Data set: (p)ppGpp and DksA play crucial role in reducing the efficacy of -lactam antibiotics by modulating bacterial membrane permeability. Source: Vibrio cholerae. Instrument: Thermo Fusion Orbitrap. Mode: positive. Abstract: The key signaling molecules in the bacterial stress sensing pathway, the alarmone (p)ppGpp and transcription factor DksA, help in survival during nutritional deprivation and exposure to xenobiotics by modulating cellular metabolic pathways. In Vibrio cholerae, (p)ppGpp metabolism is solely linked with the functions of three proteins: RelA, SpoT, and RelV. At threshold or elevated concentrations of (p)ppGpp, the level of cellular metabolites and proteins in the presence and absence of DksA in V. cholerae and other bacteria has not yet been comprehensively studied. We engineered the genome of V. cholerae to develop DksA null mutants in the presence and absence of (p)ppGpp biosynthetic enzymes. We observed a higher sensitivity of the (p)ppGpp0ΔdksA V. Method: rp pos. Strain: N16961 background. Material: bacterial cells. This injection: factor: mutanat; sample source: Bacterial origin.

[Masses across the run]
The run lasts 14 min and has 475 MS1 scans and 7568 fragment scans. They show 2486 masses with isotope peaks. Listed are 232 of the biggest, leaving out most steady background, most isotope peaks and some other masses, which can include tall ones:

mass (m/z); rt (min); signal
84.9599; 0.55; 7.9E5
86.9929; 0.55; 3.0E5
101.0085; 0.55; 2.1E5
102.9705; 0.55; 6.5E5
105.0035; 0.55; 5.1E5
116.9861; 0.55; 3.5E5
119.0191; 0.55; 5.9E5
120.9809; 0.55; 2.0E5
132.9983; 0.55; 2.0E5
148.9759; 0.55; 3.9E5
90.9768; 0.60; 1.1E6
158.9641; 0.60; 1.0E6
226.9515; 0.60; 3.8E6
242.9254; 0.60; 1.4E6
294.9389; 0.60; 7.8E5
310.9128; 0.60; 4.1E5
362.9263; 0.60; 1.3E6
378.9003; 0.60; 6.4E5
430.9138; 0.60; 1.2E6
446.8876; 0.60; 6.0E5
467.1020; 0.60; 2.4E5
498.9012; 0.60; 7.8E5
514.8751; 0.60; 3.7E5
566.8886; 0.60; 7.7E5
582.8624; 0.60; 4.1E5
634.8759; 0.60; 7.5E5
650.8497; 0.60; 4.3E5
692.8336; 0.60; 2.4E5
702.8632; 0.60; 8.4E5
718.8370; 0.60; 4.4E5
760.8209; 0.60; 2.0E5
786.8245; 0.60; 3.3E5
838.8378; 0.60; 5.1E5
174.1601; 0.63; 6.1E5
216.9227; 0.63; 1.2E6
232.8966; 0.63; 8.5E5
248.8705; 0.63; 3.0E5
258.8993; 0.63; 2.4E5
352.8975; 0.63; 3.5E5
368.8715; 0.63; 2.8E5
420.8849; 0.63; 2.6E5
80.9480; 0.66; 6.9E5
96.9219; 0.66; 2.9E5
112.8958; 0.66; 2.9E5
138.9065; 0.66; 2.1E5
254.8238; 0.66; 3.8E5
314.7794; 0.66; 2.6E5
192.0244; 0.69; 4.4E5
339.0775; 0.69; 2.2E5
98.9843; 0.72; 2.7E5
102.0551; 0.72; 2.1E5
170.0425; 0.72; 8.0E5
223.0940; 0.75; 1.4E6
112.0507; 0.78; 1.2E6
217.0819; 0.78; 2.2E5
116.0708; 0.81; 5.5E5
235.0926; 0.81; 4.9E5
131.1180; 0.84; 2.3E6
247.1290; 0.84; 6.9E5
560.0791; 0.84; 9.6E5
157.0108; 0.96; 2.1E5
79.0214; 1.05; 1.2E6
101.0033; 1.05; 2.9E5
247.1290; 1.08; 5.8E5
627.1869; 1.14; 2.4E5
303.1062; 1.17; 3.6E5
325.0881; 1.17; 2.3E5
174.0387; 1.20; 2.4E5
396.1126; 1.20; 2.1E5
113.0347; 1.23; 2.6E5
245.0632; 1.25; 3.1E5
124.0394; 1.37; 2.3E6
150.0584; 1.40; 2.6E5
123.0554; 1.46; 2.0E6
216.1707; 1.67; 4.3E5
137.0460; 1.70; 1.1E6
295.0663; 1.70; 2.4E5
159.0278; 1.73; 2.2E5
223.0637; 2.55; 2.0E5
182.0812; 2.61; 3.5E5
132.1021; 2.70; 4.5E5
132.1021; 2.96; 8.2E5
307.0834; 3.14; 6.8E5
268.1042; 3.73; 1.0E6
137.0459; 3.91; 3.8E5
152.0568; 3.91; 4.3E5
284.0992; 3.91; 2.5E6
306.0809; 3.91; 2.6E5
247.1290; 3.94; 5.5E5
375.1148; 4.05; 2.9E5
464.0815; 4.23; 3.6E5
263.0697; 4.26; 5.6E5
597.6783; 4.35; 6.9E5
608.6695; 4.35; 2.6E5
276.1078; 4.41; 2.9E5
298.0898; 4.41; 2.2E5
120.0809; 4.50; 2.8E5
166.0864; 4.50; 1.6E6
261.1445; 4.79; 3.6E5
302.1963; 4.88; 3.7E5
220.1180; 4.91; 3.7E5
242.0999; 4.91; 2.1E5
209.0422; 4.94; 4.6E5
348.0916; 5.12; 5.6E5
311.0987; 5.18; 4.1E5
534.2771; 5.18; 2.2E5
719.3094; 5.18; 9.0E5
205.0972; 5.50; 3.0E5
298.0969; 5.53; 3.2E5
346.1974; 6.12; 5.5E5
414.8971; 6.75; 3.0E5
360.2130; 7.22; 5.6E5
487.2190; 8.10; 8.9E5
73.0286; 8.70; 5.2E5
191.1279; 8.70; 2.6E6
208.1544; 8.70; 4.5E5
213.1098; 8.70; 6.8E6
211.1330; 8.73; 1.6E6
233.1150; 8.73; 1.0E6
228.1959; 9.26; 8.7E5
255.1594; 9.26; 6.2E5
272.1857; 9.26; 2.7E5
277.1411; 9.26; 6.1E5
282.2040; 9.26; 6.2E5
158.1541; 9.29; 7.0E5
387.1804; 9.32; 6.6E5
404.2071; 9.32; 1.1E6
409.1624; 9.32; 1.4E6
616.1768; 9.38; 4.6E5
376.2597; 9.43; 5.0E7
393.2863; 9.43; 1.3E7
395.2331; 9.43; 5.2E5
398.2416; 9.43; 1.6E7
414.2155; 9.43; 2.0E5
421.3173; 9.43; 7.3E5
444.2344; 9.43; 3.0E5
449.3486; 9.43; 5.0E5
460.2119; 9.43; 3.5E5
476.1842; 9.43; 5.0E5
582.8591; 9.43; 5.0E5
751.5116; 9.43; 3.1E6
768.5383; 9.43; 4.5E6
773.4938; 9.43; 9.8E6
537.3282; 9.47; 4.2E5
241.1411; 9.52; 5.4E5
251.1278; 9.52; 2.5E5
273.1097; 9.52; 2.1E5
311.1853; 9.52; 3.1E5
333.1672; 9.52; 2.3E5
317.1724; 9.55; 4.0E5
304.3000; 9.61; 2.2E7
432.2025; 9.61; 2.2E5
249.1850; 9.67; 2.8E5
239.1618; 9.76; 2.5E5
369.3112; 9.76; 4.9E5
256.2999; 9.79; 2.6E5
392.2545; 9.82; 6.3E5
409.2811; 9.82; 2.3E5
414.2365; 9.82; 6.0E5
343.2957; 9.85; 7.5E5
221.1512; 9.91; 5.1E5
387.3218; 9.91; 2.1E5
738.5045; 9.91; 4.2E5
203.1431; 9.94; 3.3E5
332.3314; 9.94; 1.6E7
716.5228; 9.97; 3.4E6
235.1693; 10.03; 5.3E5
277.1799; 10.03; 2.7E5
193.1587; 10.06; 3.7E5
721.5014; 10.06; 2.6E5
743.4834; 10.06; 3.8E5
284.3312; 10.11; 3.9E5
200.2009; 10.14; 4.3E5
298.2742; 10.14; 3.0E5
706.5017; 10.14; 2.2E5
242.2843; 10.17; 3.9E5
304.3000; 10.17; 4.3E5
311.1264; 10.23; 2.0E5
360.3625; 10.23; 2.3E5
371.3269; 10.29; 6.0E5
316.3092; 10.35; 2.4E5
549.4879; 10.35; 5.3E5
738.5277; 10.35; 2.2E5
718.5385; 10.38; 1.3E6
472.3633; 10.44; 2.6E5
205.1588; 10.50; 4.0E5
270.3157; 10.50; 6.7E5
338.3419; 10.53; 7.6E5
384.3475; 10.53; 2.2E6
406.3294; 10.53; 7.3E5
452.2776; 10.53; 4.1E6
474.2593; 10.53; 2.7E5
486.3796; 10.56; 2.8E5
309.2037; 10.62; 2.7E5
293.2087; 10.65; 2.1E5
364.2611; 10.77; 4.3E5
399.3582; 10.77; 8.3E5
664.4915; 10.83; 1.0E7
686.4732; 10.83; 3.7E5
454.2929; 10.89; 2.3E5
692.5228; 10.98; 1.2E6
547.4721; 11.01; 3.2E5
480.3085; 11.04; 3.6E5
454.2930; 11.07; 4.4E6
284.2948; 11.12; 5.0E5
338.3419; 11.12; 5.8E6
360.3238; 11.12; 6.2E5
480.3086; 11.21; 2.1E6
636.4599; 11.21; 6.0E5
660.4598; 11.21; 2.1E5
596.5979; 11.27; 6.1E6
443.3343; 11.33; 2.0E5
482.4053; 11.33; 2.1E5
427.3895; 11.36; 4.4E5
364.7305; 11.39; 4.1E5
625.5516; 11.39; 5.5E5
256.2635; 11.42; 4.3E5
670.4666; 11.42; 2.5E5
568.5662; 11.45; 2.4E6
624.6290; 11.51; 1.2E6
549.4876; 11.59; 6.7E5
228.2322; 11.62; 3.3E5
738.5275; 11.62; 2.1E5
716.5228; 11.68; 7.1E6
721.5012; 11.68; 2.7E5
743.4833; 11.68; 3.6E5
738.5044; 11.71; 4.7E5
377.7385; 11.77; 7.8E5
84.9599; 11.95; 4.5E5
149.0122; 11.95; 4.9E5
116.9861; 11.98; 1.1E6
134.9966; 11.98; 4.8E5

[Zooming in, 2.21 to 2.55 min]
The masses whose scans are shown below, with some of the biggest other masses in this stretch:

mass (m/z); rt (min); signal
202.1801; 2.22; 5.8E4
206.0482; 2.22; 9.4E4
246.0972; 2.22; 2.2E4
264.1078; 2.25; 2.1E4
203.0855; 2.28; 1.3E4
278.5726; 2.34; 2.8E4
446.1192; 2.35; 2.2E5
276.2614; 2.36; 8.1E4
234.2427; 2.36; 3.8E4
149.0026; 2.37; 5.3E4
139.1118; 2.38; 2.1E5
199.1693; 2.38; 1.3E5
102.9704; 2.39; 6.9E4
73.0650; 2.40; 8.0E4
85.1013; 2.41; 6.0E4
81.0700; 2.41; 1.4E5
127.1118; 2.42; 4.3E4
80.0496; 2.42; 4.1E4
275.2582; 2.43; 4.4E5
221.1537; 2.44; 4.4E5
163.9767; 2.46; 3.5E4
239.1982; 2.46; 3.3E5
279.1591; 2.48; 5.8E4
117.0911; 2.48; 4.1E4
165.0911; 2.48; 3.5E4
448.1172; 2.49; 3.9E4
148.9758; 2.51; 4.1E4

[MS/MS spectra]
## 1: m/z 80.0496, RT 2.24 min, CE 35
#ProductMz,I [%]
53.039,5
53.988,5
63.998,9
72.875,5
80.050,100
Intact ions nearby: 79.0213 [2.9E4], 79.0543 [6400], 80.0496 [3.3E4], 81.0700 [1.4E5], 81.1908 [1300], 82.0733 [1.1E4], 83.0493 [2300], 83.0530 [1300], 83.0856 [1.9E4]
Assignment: Ion formula probably C5H6N+. Possibly formed in the source.

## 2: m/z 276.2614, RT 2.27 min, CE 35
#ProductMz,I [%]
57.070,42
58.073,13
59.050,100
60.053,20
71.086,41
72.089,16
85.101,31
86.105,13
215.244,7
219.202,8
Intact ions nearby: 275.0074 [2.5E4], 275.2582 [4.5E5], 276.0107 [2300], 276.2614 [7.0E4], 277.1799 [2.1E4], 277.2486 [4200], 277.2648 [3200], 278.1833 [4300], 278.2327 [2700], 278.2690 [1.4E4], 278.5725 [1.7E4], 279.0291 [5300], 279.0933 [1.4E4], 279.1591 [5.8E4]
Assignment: Ion C16H35O3+, likely [M+H]+ of C16H34O3; structure open. What was isolated is the M+1 isotope of that ion. Estimated probability 0.92.

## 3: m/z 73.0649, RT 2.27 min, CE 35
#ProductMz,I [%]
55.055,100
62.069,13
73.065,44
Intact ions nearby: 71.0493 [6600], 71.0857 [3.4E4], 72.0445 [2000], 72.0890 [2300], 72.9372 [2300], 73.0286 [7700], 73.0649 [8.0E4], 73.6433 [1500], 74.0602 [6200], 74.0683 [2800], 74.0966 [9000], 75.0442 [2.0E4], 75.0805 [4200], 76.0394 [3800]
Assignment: The ion is C4H9O+. Estimated probability 1.00.
Fragment ions: 73.065 precursor | 55.055 C4H7+ (H2O lost)
Chance of each structure for C4H8O [M+H]+: 2-methylpropanal, CC(C)C=O, p=0.11 | Butanone, CCC(C)=O, p=0.05 | Butanal, CCCC=O, p=0.03 | something else, p=0.81

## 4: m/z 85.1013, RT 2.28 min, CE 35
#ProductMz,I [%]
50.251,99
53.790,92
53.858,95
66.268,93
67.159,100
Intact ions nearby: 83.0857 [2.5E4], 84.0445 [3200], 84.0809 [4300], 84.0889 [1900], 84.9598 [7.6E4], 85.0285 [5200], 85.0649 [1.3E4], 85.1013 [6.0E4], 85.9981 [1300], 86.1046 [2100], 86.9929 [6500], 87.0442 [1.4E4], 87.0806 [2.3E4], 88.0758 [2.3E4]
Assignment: Ion formula probably C6H13+. This scan alone may not settle the call. Some main peaks are unassigned, so the spectrum may be mixed. The spectrum may be mixed.

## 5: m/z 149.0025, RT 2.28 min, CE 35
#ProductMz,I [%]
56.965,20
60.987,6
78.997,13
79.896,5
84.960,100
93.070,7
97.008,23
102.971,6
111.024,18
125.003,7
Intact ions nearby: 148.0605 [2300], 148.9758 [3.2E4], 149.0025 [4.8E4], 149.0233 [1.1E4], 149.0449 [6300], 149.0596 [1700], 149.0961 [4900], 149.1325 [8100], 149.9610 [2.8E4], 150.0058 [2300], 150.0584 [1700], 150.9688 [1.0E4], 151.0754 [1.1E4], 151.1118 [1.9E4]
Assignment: Likely calcium adduct ion: CaC5H5N2O+. Estimated probability 0.70. The spectrum may be mixed.

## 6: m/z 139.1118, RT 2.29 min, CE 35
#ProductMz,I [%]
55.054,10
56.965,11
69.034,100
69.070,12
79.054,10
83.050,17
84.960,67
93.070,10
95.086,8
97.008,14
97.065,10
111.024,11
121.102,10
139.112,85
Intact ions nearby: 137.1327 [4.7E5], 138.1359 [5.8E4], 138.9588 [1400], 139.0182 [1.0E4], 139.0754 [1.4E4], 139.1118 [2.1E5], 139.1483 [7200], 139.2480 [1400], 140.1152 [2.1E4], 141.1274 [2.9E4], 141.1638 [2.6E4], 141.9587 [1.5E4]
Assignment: Ion C9H15O+, likely [M+H]+ of C9H14O; structure open. Estimated probability 0.84. Likely class: Organooxygen compounds.
Fragment ions: 139.112 precursor | 121.102 C9H13+ (H2O lost) | 97.065 C6H9O+ (C3H6 lost) | 95.086 C7H11+ (C2H4O lost) | 93.070 C7H9+ (C2H6O lost) | 83.050 C5H7O+ (C4H8 lost) | 79.054 C6H7+ (C3H8O lost) | 69.070 C5H9+ (C4H6O lost) | 69.034 C4H5O+ (C5H10 lost) | 55.054 C4H7+ (C5H8O lost)
Chance of each structure for C9H14O [M+H]+: Isophorone, CC1=CC(=O)CC(C)(C)C1, p=0.49 | 3,4,5-trimethylcyclohex-2-en-1-one, CC1=CC(=O)CC(C)C1C, p=0.09 | 3,5-dimethylcyclohept-2-en-1-one, CC1=CC(=O)CCC(C)C1, p=0.05 | 5-ethyl-3-methylcyclohex-2-en-1-one, CCC1CC(=O)C=C(C)C1, p=0.05 | something else, p=0.32

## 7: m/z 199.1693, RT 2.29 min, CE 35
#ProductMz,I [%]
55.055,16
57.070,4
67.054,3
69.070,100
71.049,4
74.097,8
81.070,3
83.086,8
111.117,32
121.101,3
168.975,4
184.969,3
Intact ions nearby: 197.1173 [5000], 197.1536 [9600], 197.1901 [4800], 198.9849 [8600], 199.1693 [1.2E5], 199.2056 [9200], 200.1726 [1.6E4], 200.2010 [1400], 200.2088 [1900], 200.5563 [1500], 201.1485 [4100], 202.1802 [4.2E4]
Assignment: The ion is C12H23O2+. Estimated probability 1.00.
Fragment ions: 111.117 C8H15+ (C4H8O2 lost) | 83.086 C6H11+ | 69.070 C5H9+ | 57.070 C4H9+ | 55.055 C4H7+

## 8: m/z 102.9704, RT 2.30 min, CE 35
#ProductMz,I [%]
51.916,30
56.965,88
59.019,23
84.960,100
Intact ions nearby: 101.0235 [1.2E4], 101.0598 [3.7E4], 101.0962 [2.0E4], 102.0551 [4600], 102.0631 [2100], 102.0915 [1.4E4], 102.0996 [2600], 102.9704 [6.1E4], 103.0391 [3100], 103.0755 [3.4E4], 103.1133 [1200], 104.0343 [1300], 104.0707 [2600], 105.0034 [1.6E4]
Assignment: Reads as inorganic or metal-containing ion. Estimated probability 0.65.

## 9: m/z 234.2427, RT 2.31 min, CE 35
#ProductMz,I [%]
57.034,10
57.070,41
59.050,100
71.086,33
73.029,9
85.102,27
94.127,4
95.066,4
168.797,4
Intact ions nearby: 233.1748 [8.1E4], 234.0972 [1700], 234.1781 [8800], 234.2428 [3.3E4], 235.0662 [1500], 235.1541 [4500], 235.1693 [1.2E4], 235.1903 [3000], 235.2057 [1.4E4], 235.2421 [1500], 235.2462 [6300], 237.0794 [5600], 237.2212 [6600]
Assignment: Ion C13H32NO2+, likely [M+NH4]+ of C13H28O2; structure open. Estimated probability 0.92. Likely class: Organooxygen compounds.
Fragment ions: 85.102 C6H13+ | 71.086 C5H11+ | 59.050 C3H7O+ | 57.070 C4H9+ | 57.034 C3H5O+

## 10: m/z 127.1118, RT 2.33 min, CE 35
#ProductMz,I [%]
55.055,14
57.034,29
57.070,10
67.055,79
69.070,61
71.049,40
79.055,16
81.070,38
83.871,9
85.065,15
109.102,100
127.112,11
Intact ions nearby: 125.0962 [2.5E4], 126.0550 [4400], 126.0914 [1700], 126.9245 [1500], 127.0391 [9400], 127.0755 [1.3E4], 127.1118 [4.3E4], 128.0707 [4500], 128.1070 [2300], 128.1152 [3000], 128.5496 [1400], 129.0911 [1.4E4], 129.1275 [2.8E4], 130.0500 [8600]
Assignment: Ion C8H15O+, likely [M+H]+ of C8H14O; structure open. Estimated probability 0.92.
Fragment ions: 127.112 precursor | 109.102 C8H13+ (H2O lost) | 85.065 C5H9O+ (C3H6 lost) | 81.070 C6H9+ (C2H6O lost) | 79.055 C6H7+ | 71.049 C4H7O+ (C4H8 lost) | 69.070 C5H9+ (C3H6O lost) | 67.055 C5H7+ (C3H8O lost) | 57.070 C4H9+ (C4H6O lost) | 57.034 C3H5O+ (C5H10 lost) | 55.055 C4H7+ (C4H8O lost)

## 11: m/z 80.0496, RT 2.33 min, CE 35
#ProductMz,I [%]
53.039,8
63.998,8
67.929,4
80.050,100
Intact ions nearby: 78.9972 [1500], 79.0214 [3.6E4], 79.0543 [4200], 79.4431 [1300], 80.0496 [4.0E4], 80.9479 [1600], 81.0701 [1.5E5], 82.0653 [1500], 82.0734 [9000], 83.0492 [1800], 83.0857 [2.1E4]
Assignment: The ion is C5H6N+.

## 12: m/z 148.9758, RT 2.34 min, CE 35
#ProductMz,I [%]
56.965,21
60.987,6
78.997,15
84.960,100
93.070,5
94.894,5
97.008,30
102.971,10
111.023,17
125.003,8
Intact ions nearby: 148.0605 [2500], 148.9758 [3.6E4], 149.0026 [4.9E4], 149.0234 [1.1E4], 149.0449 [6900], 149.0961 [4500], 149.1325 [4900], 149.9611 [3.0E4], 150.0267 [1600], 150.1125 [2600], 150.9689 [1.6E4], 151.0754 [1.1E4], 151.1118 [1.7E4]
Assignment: Losses from the precursor: CH2O2 + H2O to 84.960. Formula: undetermined. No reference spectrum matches. The spectrum may be mixed.

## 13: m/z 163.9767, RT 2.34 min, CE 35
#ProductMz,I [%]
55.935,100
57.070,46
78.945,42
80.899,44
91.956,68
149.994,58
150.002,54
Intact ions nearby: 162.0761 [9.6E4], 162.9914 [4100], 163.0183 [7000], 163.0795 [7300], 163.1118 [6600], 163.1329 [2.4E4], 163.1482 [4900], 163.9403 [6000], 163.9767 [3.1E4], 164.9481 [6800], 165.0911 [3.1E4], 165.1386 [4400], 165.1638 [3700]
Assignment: Reads as inorganic or metal-containing ion. This scan alone may not settle the call. Estimated probability 0.78.

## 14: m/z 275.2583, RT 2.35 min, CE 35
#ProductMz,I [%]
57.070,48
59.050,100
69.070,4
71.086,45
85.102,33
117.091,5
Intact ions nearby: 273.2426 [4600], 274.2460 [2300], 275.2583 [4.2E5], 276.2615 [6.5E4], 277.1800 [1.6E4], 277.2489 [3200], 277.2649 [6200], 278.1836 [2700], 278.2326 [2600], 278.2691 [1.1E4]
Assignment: Ion C16H35O3+, likely [M+H]+ of C16H34O3; structure open. Estimated probability 0.99.
Fragment ions: 117.091 C6H13O2+ | 85.102 C6H13+ | 71.086 C5H11+ | 59.050 C3H7O+ | 57.070 C4H9+
Chance of each structure for C16H34O3 [M+H]+: 1-(1-decoxypropan-2-yloxy)propan-2-ol, CCCCCCCCCCOCC(C)OCC(C)O, p=0.11 | CC(C)CCCC(C)CCOCC(C)OCC(C)O (in silico), p=0.08 | something else, p=0.81

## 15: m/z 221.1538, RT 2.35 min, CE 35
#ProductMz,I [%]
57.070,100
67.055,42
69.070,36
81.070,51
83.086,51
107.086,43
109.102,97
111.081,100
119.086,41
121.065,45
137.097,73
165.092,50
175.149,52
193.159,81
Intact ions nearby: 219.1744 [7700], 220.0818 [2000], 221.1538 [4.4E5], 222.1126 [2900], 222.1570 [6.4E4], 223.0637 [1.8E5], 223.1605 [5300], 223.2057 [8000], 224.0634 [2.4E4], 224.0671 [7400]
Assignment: The ion is C14H21O2+. Estimated probability 1.00.
Fragment ions: 193.159 C13H21O+ (CO lost) | 175.149 C13H19+ (CH2O2 lost) | 165.092 C10H13O2+ (C4H8 lost) | 137.097 C9H13O+ (C5H8O lost) | 121.065 C8H9O+ | 119.086 C9H11+ | 111.081 C7H11O+ | 109.102 C8H13+ | 107.086 C8H11+ | 83.086 C6H11+ | 81.070 C6H9+ | 69.070 C5H9+ | 67.055 C5H7+ | 57.070 C4H9+

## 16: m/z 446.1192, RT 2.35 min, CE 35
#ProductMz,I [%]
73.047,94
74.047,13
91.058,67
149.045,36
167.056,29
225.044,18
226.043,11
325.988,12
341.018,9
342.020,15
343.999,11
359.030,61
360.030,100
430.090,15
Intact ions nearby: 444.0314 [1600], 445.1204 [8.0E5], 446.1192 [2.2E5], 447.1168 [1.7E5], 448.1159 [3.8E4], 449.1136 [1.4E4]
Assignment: Reads as siloxane background ion. Estimated probability 0.95.

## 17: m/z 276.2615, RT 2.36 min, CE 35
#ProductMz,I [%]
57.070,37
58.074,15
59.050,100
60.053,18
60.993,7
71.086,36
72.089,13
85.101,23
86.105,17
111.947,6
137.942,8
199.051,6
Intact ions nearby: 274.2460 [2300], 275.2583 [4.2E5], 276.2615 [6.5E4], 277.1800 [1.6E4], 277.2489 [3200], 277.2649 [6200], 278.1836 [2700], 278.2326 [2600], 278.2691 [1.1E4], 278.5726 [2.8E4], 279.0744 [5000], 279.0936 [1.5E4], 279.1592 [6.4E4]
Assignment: Ion C16H35O3+, likely [M+H]+ of C16H34O3; structure open. What was isolated is the M+1 isotope of that ion. Estimated probability 0.92.

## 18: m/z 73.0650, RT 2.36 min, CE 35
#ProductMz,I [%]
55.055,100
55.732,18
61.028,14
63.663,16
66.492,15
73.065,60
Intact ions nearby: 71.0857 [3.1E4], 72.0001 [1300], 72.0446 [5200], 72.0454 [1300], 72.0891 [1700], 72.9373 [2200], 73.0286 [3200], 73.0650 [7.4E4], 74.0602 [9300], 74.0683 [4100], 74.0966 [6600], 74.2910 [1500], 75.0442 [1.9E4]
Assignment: The ion is C4H9O+. Estimated probability 0.99.
Fragment ions: 73.065 precursor | 55.055 C4H7+ (H2O lost)
Chance of each structure for C4H8O [M+H]+: 2-methylpropanal, CC(C)C=O, p=0.14 | Butanone, CCC(C)=O, p=0.08 | something else, p=0.78

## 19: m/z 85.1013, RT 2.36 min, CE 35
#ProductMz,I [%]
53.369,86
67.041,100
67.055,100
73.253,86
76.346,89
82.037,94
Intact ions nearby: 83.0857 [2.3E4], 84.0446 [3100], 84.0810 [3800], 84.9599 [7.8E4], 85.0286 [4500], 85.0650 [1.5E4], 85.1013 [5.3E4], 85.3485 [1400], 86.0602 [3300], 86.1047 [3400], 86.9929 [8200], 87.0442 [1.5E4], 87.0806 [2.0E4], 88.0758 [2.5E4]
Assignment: Ion formula probably C6H13+. Some main peaks are unassigned, so the spectrum may be mixed. The spectrum may be mixed.

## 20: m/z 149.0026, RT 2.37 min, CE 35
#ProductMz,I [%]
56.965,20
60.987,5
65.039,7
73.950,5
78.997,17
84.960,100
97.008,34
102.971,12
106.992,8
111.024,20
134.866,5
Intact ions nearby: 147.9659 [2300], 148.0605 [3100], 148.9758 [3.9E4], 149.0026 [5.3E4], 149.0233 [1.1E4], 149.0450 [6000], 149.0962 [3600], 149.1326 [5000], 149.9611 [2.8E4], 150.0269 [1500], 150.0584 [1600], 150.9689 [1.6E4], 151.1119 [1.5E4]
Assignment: Likely calcium adduct ion: CaC5H5N2O+. Estimated probability 0.70. The spectrum may be mixed.

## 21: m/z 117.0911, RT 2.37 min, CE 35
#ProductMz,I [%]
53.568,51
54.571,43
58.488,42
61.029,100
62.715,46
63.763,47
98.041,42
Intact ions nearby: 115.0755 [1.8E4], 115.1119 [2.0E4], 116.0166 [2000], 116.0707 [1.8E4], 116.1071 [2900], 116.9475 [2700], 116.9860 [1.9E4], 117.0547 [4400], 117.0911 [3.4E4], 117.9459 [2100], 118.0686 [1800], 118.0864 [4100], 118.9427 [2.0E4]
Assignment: The ion is C6H13O2+. This scan alone may not settle the call. Some main peaks are unassigned, so the spectrum may be mixed.

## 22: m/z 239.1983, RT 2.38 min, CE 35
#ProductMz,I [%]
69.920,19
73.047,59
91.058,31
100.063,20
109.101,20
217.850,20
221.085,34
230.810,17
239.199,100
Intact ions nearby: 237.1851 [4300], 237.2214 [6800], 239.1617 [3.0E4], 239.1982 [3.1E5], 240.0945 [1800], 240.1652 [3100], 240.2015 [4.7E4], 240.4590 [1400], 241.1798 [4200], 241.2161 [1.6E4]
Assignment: Reads as siloxane background ion. This scan alone may not settle the call. Estimated probability 0.93.

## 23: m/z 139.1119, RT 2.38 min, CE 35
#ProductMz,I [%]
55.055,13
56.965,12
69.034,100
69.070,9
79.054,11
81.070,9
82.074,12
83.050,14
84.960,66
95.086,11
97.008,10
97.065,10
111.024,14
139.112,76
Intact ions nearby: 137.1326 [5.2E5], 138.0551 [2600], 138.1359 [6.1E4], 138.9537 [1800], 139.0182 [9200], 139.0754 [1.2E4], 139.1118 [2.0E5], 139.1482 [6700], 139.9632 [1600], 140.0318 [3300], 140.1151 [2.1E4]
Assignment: Ion C9H15O+, likely [M+H]+ of C9H14O; structure open. Estimated probability 0.84. Likely class: Organooxygen compounds.
Fragment ions: 139.112 precursor | 97.065 C6H9O+ (C3H6 lost) | 95.086 C7H11+ (C2H4O lost) | 83.050 C5H7O+ (C4H8 lost) | 81.070 C6H9+ (C3H6O lost) | 79.054 C6H7+ (C3H8O lost) | 69.070 C5H9+ (C4H6O lost) | 69.034 C4H5O+ (C5H10 lost) | 55.055 C4H7+ (C5H8O lost)
Chance of each structure for C9H14O [M+H]+: Isophorone, CC1=CC(=O)CC(C)(C)C1, p=0.49 | 3,4,5-trimethylcyclohex-2-en-1-one, CC1=CC(=O)CC(C)C1C, p=0.09 | 3,5-dimethylcyclohept-2-en-1-one, CC1=CC(=O)CCC(C)C1, p=0.05 | 5-ethyl-3-methylcyclohex-2-en-1-one, CCC1CC(=O)C=C(C)C1, p=0.05 | something else, p=0.32

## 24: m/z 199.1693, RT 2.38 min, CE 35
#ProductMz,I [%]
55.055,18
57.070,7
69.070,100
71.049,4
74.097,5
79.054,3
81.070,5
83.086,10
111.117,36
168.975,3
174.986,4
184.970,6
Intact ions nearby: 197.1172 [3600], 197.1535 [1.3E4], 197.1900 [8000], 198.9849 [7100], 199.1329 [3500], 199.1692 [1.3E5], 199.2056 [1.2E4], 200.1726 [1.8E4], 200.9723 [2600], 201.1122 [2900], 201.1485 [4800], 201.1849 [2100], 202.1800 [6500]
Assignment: Ion C12H23O2+, likely [M+H]+ of C12H22O2; structure open. Estimated probability 0.87.
Fragment ions: 111.117 C8H15+ (C4H8O2 lost) | 83.086 C6H11+ | 81.070 C6H9+ | 69.070 C5H9+ | 57.070 C4H9+ | 55.055 C4H7+

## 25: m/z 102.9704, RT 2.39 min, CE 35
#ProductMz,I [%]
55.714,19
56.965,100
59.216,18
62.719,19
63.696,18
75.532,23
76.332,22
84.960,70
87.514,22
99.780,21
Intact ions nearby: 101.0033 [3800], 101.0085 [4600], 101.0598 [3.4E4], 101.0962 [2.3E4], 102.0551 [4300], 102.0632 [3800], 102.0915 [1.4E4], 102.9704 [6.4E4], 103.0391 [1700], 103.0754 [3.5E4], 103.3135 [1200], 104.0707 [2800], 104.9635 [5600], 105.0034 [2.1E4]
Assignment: Reads as inorganic or metal-containing ion. Estimated probability 0.80.

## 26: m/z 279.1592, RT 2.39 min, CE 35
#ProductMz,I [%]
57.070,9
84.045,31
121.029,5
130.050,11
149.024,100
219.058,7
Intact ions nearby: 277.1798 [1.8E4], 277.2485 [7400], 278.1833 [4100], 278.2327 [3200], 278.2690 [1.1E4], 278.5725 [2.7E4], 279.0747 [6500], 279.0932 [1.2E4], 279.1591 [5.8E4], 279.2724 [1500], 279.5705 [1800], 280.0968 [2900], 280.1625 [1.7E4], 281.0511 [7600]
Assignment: [M+H]+ of C16H22O4; probably Dibutyl phthalate, CCCCOC(=O)c1ccccc1C(=O)OCCCC or a near isomer. Estimated probability 0.75. Likely class: Benzene and substituted derivatives.
Fragment ions: 149.024 C8H5O3+ | 121.029 C7H5O2+ | 57.070 C4H9+

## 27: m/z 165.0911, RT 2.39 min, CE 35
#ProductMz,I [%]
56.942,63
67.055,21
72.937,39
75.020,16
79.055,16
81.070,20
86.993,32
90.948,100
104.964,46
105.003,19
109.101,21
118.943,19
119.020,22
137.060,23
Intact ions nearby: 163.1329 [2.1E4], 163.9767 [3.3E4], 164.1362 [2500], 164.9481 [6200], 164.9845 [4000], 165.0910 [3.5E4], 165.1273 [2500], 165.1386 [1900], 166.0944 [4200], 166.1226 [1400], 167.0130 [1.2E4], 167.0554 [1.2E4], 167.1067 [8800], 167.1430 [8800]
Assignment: Ion formula probably C10H13O2+. Some main peaks are unassigned, so the spectrum may be mixed.

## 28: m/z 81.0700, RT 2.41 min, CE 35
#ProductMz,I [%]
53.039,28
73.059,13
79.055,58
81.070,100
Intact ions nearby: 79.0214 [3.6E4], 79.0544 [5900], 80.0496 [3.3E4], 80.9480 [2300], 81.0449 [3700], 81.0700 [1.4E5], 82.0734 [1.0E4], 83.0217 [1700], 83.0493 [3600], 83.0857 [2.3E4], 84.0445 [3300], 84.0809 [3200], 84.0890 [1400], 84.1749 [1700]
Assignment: The ion is C6H9+.

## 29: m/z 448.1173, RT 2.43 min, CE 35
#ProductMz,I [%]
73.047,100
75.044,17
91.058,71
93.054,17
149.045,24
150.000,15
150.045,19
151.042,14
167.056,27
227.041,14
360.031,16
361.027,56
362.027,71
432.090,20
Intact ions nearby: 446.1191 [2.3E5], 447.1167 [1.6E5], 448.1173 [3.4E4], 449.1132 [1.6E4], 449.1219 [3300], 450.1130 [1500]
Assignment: Reads as metal adduct ion. Estimated probability 0.89.

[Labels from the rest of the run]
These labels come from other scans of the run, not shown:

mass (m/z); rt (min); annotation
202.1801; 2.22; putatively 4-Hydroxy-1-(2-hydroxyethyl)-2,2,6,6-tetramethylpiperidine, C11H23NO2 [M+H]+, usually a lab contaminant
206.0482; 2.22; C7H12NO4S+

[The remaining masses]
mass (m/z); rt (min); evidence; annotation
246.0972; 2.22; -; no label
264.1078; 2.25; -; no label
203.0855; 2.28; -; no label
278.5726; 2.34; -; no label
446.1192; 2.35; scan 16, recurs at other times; probably a siloxane background ion (perhaps background, or a peak's tail)
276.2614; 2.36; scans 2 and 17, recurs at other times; perhaps an isotope peak of C16H35O3+ (perhaps background, or a peak's tail)
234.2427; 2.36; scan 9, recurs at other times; probably C13H28O2 [M+NH4]+ (perhaps background, or a peak's tail)
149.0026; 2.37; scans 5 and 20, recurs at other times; probably a calcium adduct ion (perhaps background, or a peak's tail)
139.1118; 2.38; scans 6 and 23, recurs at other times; probably C9H14O [M+H]+ (perhaps background, or a peak's tail)
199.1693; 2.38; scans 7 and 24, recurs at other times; probably C12H22O2 [M+H]+ (perhaps background, or a peak's tail)
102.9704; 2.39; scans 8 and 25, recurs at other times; probably an inorganic or metal-containing ion (perhaps background, or a peak's tail)
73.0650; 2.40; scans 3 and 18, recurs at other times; C4H9O+ (perhaps background, or a peak's tail)
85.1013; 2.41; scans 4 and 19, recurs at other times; tentatively C6H13+ (the spectrum may be mixed) (perhaps background, or a peak's tail)
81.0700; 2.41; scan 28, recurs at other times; probably C6H9+ (perhaps background, or a peak's tail)
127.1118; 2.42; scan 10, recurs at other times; probably C8H14O [M+H]+ (perhaps background, or a peak's tail)
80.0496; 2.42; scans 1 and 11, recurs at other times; tentatively C5H6N+ (perhaps background, or a peak's tail)
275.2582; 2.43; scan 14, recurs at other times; probably C16H34O3 [M+H]+ (perhaps background, or a peak's tail)
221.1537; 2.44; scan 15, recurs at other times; C14H21O2+ (perhaps background, or a peak's tail)
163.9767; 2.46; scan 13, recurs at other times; probably an inorganic or metal-containing ion (perhaps background, or a peak's tail)
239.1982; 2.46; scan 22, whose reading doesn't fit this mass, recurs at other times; no label (perhaps background, or a peak's tail)
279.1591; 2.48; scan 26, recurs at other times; likely Dibutyl phthalate or an isomer, C16H22O4 [M+H]+, usually a lab contaminant (perhaps background, or a peak's tail)
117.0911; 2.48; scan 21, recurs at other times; probably C6H13O2+ (the spectrum may be mixed) (perhaps background, or a peak's tail)
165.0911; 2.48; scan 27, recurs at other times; tentatively C10H13O2+ (the spectrum may be mixed) (perhaps background, or a peak's tail)
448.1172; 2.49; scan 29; probably a metal adduct ion
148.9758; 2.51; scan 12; no label